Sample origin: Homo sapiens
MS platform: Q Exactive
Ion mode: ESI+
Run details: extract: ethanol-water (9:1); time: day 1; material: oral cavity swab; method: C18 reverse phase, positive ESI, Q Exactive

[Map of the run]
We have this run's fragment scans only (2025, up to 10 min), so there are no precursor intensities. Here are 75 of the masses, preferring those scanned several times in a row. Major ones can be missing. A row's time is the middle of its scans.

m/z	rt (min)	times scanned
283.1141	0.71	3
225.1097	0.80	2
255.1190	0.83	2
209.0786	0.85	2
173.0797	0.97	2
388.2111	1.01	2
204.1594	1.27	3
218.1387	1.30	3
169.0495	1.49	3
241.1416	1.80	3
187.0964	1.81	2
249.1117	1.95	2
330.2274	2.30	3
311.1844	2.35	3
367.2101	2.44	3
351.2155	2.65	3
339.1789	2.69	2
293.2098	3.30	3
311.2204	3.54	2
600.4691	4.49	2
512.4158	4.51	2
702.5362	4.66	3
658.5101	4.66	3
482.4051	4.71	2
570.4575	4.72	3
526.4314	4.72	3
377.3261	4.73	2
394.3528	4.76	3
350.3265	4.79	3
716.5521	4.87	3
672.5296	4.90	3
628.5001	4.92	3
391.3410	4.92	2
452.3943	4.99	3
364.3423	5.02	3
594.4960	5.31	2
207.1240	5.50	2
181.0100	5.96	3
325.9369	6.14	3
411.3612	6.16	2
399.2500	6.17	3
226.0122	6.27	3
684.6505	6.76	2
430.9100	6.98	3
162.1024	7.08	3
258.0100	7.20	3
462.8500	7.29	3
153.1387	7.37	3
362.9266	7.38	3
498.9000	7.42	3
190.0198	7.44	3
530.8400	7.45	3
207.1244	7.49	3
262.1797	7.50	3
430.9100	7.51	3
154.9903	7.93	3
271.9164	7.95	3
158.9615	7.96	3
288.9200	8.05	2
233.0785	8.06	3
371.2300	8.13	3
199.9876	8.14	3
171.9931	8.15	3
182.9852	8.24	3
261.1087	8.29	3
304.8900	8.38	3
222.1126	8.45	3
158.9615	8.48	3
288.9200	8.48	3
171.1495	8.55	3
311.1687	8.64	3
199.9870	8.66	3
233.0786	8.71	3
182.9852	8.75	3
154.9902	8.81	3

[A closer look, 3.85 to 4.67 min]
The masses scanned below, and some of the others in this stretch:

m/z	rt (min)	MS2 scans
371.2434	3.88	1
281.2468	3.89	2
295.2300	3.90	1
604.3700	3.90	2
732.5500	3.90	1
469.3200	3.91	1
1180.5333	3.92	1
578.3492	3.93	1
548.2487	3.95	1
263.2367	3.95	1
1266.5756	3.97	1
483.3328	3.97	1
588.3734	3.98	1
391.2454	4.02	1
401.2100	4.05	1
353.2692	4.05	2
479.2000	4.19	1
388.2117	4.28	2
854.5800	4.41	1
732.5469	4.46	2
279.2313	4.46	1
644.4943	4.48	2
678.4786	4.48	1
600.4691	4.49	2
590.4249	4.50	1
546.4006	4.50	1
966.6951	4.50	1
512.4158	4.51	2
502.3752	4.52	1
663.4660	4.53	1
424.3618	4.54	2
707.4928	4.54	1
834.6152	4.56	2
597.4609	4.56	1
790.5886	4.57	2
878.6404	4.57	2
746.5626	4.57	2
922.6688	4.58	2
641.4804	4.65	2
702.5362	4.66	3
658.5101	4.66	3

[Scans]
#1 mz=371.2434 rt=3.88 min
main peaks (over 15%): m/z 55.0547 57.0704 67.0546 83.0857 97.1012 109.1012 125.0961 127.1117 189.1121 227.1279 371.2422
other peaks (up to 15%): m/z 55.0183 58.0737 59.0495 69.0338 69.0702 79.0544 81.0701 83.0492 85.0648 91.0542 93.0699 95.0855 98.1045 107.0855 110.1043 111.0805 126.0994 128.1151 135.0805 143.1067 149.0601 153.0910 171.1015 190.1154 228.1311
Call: Tentative composition C20H35O6+. (p = 0.88).
Assigned peaks:
371.2422 C20H35O6+ (precursor)
227.1279 C12H19O4+
189.1121 C9H17O4+
171.1015 C9H15O3+
153.0910 C9H13O2+
143.1067 C8H15O2+
135.0805 C9H11O+
127.1117 C8H15O+
125.0961 C8H13O+
111.0805 C7H11O+
109.1012 C8H13+
107.0855 C8H11+
97.1012 C7H13+
93.0699 C7H9+
83.0857 C6H11+
81.0701 C6H9+
79.0544 C6H7+
69.0338 C4H5O+
67.0546 C5H7+
57.0704 C4H9+
55.0547 C4H7+

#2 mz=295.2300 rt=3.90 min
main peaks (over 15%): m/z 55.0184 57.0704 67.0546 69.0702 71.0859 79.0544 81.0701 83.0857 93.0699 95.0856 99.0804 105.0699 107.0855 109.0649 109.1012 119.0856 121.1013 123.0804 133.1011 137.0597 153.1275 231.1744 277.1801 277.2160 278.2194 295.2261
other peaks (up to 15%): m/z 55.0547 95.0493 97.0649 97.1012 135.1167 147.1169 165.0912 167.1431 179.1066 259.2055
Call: Fragments with one fitting formula: 95.0856 C7H11+, 95.0493 C6H7O+, 93.0699 C7H9+, 83.0857 C6H11+, 81.0701 C6H9+, 79.0544 C6H7+, 71.0859 C5H11+, 69.0702 C5H9+, 67.0546 C5H7+, 57.0704 C4H9+, 55.0547 C4H7+, 55.0184 C3H3O+.

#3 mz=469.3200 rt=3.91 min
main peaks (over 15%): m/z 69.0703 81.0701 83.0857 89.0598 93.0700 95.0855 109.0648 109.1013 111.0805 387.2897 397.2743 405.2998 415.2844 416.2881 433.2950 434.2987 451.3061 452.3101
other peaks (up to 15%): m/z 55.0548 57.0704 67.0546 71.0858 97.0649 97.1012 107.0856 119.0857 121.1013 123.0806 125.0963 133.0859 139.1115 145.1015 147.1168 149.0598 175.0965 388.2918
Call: Likely formula C23H48O7S ([M+H]+, ion C23H49O7S+). This scan alone may not settle the call. (p = 0.70).
Assigned peaks:
175.0965 C8H15O4+
149.0598 C9H9O2+
147.1168 C11H15+
145.1015 C11H13+
139.1115 C9H15O+
133.0859 C6H13O3+
125.0963 C8H13O+
123.0806 C8H11O+
121.1013 C9H13+
119.0857 C9H11+
111.0805 C7H11O+
109.1013 C8H13+
109.0648 C7H9O+
107.0856 C8H11+
97.1012 C7H13+
97.0649 C6H9O+
95.0855 C7H11+
93.0700 C7H9+
89.0598 C4H9O2+
83.0857 C6H11+
81.0701 C6H9+
71.0858 C5H11+
69.0703 C5H9+
67.0546 C5H7+
57.0704 C4H9+
55.0548 C4H7+
Ranked candidates for C23H48O7S [M+H]+:
OCCOCCOCCOCCOCCOCCOCCCCCCCCCCCS 0.30
CCCCCCCCCCC(S)OCCOCCOCCOCCOCCOCCO 0.03
not listed 0.67

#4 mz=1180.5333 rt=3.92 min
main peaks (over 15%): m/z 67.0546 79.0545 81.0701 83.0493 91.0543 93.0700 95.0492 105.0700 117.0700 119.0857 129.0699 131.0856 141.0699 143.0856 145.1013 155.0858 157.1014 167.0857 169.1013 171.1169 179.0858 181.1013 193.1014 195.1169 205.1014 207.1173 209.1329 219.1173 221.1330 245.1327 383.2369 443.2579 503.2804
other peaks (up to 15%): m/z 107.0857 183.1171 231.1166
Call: Fragments with one fitting formula: 171.1169 C13H15+, 169.1013 C13H13+, 157.1014 C12H13+, 155.0858 C12H11+, 145.1013 C11H13+, 143.0856 C11H11+, 141.0699 C11H9+, 131.0856 C10H11+, 129.0699 C10H9+, 119.0857 C9H11+, 117.0700 C9H9+, 107.0857 C8H11+, 105.0700 C8H9+, 95.0492 C6H7O+, 93.0700 C7H9+, 91.0543 C7H7+, 83.0493 C5H7O+, 81.0701 C6H9+, 79.0545 C6H7+, 67.0546 C5H7+. Often a marker: 91.0543 (benzyl or tropylium); isomers are possible.

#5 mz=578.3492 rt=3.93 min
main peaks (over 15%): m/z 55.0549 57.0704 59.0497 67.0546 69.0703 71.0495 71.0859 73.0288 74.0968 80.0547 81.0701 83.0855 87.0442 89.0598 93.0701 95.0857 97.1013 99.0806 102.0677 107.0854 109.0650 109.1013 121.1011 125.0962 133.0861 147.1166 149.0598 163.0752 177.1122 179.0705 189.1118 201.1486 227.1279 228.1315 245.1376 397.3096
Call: Fragments with one fitting formula: 147.1166 C11H15+, 133.0861 C6H13O3+, 125.0962 C8H13O+, 121.1011 C9H13+, 109.1013 C8H13+, 109.0650 C7H9O+, 107.0854 C8H11+, 99.0806 C6H11O+, 97.1013 C7H13+, 95.0857 C7H11+, 93.0701 C7H9+, 89.0598 C4H9O2+, 87.0442 C4H7O2+, 83.0855 C6H11+, 81.0701 C6H9+, 74.0968 C4H12N+, 73.0288 C3H5O2+, 71.0859 C5H11+, 71.0495 C4H7O+, 69.0703 C5H9+, 67.0546 C5H7+, 59.0497 C3H7O+, 57.0704 C4H9+, 55.0549 C4H7+. Often a marker: 133.0861 (polyethylene glycol unit), 89.0598 (polyethylene glycol unit); isomers are possible.

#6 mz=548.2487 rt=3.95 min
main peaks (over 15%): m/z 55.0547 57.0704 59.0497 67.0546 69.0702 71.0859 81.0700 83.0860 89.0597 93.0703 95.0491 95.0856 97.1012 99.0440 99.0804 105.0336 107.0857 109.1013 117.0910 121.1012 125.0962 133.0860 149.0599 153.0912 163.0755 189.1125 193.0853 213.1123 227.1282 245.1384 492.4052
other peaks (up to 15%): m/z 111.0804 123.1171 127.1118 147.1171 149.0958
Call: Tentative composition C28H38NO10+. (p = 0.57).
Assigned peaks:
245.1384 C12H21O5+
227.1282 C12H19O4+
213.1123 C11H17O4+
193.0853 C11H13O3+
189.1125 C9H17O4+
163.0755 C10H11O2+
153.0912 C9H13O2+
149.0958 C10H13O+
149.0599 C9H9O2+
147.1171 C11H15+
133.0860 C6H13O3+
127.1118 C8H15O+
125.0962 C8H13O+
123.1171 C9H15+
121.1012 C9H13+
117.0910 C6H13O2+
111.0804 C7H11O+
109.1013 C8H13+
107.0857 C8H11+
105.0336 C7H5O+
99.0804 C6H11O+
99.0440 C5H7O2+
97.1012 C7H13+
95.0856 C7H11+
95.0491 C6H7O+
93.0703 C7H9+
89.0597 C4H9O2+
83.0860 C6H11+
81.0700 C6H9+
71.0859 C5H11+
69.0702 C5H9+
67.0546 C5H7+
59.0497 C3H7O+
57.0704 C4H9+
55.0547 C4H7+

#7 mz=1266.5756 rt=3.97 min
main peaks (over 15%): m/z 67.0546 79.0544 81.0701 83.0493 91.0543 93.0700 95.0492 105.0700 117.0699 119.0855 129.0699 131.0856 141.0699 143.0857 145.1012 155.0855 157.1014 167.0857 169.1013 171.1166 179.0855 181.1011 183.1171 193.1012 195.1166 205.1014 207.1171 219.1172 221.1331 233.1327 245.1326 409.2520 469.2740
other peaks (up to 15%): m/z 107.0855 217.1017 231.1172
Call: Fragments with one fitting formula: 171.1166 C13H15+, 169.1013 C13H13+, 157.1014 C12H13+, 155.0855 C12H11+, 145.1012 C11H13+, 143.0857 C11H11+, 141.0699 C11H9+, 131.0856 C10H11+, 129.0699 C10H9+, 119.0855 C9H11+, 117.0699 C9H9+, 107.0855 C8H11+, 105.0700 C8H9+, 95.0492 C6H7O+, 93.0700 C7H9+, 91.0543 C7H7+, 83.0493 C5H7O+, 81.0701 C6H9+, 79.0544 C6H7+, 67.0546 C5H7+. Often a marker: 91.0543 (benzyl or tropylium); isomers are possible.

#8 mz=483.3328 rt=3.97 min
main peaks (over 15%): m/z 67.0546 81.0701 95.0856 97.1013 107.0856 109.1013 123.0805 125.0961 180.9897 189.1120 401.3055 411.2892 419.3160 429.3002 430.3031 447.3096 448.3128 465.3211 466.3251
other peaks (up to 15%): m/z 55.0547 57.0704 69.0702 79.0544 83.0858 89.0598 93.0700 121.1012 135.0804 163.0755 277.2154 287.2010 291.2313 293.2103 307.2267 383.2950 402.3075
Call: Tentative composition C27H47O7+. This scan alone may not settle the call. (p = 0.82).
Assigned peaks:
465.3211 C27H45O6+ (H2O lost)
447.3096 C27H43O5+ (2 H2O lost)
429.3002 C27H41O4+ (3 H2O lost)
419.3160 C26H43O4+ (CH2O2 + H2O lost)
411.2892 C27H39O3+
401.3055 C26H41O3+
383.2950 C26H39O2+
307.2267 C19H31O3+
293.2103 C18H29O3+
291.2313 C19H31O2+
277.2154 C18H29O2+
189.1120 C9H17O4+
163.0755 C10H11O2+
135.0804 C9H11O+
125.0961 C8H13O+
123.0805 C8H11O+
121.1012 C9H13+
109.1013 C8H13+
107.0856 C8H11+
97.1013 C7H13+
95.0856 C7H11+
93.0700 C7H9+
83.0858 C6H11+
81.0701 C6H9+
79.0544 C6H7+
69.0702 C5H9+
67.0546 C5H7+
57.0704 C4H9+
55.0547 C4H7+

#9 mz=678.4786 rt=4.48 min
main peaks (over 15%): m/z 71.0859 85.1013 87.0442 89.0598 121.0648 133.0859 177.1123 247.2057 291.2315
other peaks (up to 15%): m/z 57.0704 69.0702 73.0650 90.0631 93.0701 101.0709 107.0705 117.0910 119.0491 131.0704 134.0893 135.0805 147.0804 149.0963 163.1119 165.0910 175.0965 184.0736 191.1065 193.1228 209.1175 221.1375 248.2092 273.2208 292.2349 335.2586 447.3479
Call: Tentatively CCCCCCCCCc1ccc(OCCOCCOCCOCCOCCOCCOCCOCCOCCOCCO)cc1 or a related isomer (C35H64O11, [M+NH4]+). (p = 0.52).
Assigned peaks:
291.2315 C19H31O2+
247.2057 C17H27O+
177.1123 C8H17O4+
165.0910 C10H13O2+
163.1119 C11H15O+
149.0963 C10H13O+
147.0804 C10H11O+
133.0859 C6H13O3+
131.0704 C6H11O3+
121.0648 C8H9O+
89.0598 C4H9O2+
87.0442 C4H7O2+
85.1013 C6H13+
71.0859 C5H11+
57.0704 C4H9+
Ranked candidates for C35H64O11 [M+NH4]+:
CCCCCCCCCc1ccc(OCCOCCOCCOCCOCCOCCOCCOCCOCCOCCO)cc1 0.18
CCCCCCC(C)(C)c1ccc(OCCOCCOCCOCCOCCOCCOCCOCCOCCOCCO)cc1 0.14
CC(C)CC(C)CC(C)c1ccc(OCCOCCOCCOCCOCCOCCOCCOCCOCCOCCO)cc1 0.06
not listed 0.62

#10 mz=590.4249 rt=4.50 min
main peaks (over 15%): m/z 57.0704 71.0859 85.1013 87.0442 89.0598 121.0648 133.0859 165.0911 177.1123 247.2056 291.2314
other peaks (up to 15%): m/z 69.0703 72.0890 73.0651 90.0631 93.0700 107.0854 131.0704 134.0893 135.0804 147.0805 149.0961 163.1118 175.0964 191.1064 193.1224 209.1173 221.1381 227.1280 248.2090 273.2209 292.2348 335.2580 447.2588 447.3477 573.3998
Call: Tentatively CCCCCCCCCc1ccc(OCCOCCOCCOCCOCCOCCOCCOCCO)cc1 or a related isomer (C31H56O9, [M+NH4]+). (p = 0.53).
Assigned peaks:
291.2314 C19H31O2+
247.2056 C17H27O+
209.1173 C12H17O3+
165.0911 C10H13O2+
149.0961 C10H13O+
147.0805 C10H11O+
131.0704 C6H11O3+
121.0648 C8H9O+
87.0442 C4H7O2+
85.1013 C6H13+
71.0859 C5H11+
57.0704 C4H9+
Ranked candidates for C31H56O9 [M+NH4]+:
CCCCCCCCCc1ccc(OCCOCCOCCOCCOCCOCCOCCOCCO)cc1 0.42
CCCCCCC(C)(C)c1ccc(OCCOCCOCCOCCOCCOCCOCCOCCO)cc1 0.07
CCC(C)CCC(CC)c1ccc(OCCOCCOCCOCCOCCOCCOCCOCCO)cc1 0.03
not listed 0.48

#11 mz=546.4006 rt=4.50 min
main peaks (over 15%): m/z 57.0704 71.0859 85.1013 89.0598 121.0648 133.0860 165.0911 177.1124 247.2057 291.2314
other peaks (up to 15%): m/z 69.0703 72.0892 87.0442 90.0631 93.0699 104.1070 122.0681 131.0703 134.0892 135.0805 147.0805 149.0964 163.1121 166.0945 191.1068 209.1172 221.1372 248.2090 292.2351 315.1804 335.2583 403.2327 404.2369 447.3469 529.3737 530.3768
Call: Tentatively CCCCCCCCCc1ccc(OCCOCCOCCOCCOCCOCCOCCO)cc1 or a related isomer (C29H52O8, [M+NH4]+). (p = 0.52). Class: Benzene and substituted derivatives.
Assigned peaks:
529.3737 C29H53O8+ (NH3 lost)
403.2327 C20H35O8+
291.2314 C19H31O2+
247.2057 C17H27O+
209.1172 C12H17O3+
165.0911 C10H13O2+
149.0964 C10H13O+
147.0805 C10H11O+
121.0648 C8H9O+
87.0442 C4H7O2+
85.1013 C6H13+
71.0859 C5H11+
57.0704 C4H9+
Ranked candidates for C29H52O8 [M+NH4]+:
CCCCCCCCCc1ccc(OCCOCCOCCOCCOCCOCCOCCO)cc1 0.22
CCCCCCC(C)(C)c1ccc(OCCOCCOCCOCCOCCOCCOCCO)cc1 0.18
not listed 0.60

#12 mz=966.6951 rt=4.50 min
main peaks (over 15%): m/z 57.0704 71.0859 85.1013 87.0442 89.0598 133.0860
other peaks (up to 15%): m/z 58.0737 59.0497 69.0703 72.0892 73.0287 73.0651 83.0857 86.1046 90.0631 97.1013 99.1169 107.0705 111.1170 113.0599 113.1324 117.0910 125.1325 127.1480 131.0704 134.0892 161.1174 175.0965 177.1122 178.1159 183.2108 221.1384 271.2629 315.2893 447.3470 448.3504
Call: Tentatively CCCCCCCCCCCCCOCCOCCOCCOCCOCCOCCOCCOCCOCCOCCOCCOCCOCCOCCOCCOCCOCCO or a related isomer (C47H96O18, [M+NH4]+). (p = 0.51).
Assigned peaks:
447.3470 C28H47O4+
177.1122 C8H17O4+
133.0860 C6H13O3+
131.0704 C6H11O3+
117.0910 C6H13O2+
89.0598 C4H9O2+
87.0442 C4H7O2+
85.1013 C6H13+
73.0651 C4H9O+
71.0859 C5H11+
69.0703 C5H9+
57.0704 C4H9+
Ranked candidates for C47H96O18 [M+NH4]+:
CCCCCCCCCCCCCOCCOCCOCCOCCOCCOCCOCCOCCOCCOCCOCCOCCOCCOCCOCCOCCOCCO 0.28
CC(C)CCCCCCCCCCOCCOCCOCCOCCOCCOCCOCCOCCOCCOCCOCCOCCOCCOCCOCCOCCOCCO 0.15
not listed 0.57

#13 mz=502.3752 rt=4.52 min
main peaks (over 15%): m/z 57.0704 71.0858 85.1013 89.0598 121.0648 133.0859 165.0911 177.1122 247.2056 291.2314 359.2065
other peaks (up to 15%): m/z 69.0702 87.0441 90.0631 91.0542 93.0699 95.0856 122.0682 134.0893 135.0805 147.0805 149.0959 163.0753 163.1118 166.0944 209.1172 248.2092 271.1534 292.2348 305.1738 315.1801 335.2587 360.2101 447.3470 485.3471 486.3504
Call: Likely formula C27H48O7 ([M+NH4]+, ion C27H52NO7+). (p = 0.97). Class: Benzene and substituted derivatives.
Assigned peaks:
485.3471 C27H49O7+ (NH3 lost)
359.2065 C18H31O7+
247.2056 C17H27O+
209.1172 C12H17O3+
165.0911 C10H13O2+
163.0753 C10H11O2+
147.0805 C10H11O+
121.0648 C8H9O+
93.0699 C7H9+
87.0441 C4H7O2+
85.1013 C6H13+
71.0858 C5H11+
57.0704 C4H9+
Ranked candidates for C27H48O7 [M+NH4]+:
CCCCCCC(C)(C)c1ccc(OCCOCCOCCOCCOCCOCCO)cc1 0.21
CCCCCCCCCc1ccc(OCCOCCOCCOCCOCCOCCO)cc1 0.14
not listed 0.65

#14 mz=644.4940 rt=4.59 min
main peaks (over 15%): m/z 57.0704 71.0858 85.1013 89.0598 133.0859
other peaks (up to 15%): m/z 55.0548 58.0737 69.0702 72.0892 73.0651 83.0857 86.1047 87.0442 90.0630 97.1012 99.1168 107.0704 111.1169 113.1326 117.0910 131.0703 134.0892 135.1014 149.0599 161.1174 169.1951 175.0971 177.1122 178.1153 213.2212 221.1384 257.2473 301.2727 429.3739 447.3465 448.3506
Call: Tentatively CCCCCCCCCCCCOCCOCCOCCOCCOCCOCCOCCOCCOCCOCCO or a related isomer (C32H66O11, [M+NH4]+). (p = 0.54). Class: Organooxygen compounds.
Assigned peaks:
257.2473 C16H33O2+
177.1122 C8H17O4+
133.0859 C6H13O3+
117.0910 C6H13O2+
97.1012 C7H13+
89.0598 C4H9O2+
87.0442 C4H7O2+
85.1013 C6H13+
73.0651 C4H9O+
71.0858 C5H11+
57.0704 C4H9+

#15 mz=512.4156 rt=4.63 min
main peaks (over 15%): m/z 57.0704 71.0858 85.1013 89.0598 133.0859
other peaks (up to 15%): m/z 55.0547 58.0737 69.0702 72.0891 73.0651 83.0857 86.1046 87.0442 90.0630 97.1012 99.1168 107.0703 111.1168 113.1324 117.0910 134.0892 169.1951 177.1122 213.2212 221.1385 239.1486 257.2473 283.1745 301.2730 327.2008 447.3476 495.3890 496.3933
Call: Tentatively Dodecylheptaglycol, CCCCCCCCCCCCOCCOCCOCCOCCOCCOCCOCCO or a related isomer (C26H54O8, [M+NH4]+). (p = 0.54). Class: Organooxygen compounds.
Assigned peaks:
495.3890 C26H55O8+ (NH3 lost)
327.2008 C14H31O8+
257.2473 C16H33O2+
177.1122 C8H17O4+
133.0859 C6H13O3+
117.0910 C6H13O2+
89.0598 C4H9O2+
85.1013 C6H13+
73.0651 C4H9O+
71.0858 C5H11+
57.0704 C4H9+

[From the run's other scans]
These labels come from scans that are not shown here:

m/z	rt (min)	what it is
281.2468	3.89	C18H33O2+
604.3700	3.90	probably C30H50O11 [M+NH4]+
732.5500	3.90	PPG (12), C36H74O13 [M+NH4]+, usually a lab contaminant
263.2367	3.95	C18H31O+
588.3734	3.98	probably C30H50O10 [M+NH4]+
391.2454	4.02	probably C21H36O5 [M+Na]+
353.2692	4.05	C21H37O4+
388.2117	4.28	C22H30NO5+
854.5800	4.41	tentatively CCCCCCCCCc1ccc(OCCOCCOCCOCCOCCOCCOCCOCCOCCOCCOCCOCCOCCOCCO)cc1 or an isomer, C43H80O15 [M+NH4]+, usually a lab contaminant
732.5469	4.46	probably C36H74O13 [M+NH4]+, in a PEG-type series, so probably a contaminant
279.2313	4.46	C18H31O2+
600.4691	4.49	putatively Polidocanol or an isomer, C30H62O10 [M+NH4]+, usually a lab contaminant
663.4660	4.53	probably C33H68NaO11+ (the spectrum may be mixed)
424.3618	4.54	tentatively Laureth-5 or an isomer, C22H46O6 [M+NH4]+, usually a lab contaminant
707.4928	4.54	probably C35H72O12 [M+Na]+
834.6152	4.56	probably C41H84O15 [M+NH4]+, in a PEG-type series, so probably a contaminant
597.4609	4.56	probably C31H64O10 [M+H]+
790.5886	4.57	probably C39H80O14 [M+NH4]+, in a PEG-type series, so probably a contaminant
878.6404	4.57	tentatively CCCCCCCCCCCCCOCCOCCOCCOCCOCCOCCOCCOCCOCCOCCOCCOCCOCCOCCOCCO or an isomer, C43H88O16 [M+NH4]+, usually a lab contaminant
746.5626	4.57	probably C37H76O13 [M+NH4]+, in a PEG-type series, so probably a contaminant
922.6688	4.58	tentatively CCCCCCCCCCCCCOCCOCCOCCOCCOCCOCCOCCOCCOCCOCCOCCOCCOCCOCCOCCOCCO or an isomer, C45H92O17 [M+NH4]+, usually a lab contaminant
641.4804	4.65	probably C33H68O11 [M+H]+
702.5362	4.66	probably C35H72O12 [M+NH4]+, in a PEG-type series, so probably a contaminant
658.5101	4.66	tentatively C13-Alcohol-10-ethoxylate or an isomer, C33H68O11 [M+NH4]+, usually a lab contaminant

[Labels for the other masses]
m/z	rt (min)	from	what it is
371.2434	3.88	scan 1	tentatively C20H35O6+
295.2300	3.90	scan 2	unknown
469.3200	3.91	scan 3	probably C23H48O7S [M+H]+
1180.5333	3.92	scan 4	unknown
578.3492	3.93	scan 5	unknown
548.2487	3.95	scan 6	tentatively C28H38NO10+
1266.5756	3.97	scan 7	unknown
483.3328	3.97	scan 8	tentatively C27H47O7+
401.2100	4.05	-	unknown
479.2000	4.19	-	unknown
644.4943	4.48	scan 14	tentatively CCCCCCCCCCCCOCCOCCOCCOCCOCCOCCOCCOCCOCCOCCO or an isomer, C32H66O11 [M+NH4]+, usually a lab contaminant
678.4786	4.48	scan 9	tentatively CCCCCCCCCc1ccc(OCCOCCOCCOCCOCCOCCOCCOCCOCCOCCO)cc1 or an isomer, C35H64O11 [M+NH4]+, usually a lab contaminant
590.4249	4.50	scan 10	tentatively CCCCCCCCCc1ccc(OCCOCCOCCOCCOCCOCCOCCOCCO)cc1 or an isomer, C31H56O9 [M+NH4]+, usually a lab contaminant
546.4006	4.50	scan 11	tentatively CCCCCCCCCc1ccc(OCCOCCOCCOCCOCCOCCOCCO)cc1 or an isomer, C29H52O8 [M+NH4]+, usually a lab contaminant
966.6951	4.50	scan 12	tentatively CCCCCCCCCCCCCOCCOCCOCCOCCOCCOCCOCCOCCOCCOCCOCCOCCOCCOCCOCCOCCOCCO or an isomer, C47H96O18 [M+NH4]+, usually a lab contaminant
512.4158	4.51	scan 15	tentatively Dodecylheptaglycol or an isomer, C26H54O8 [M+NH4]+, usually a lab contaminant
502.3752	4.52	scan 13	probably C27H48O7 [M+NH4]+, in a PEG-type series, so probably a contaminant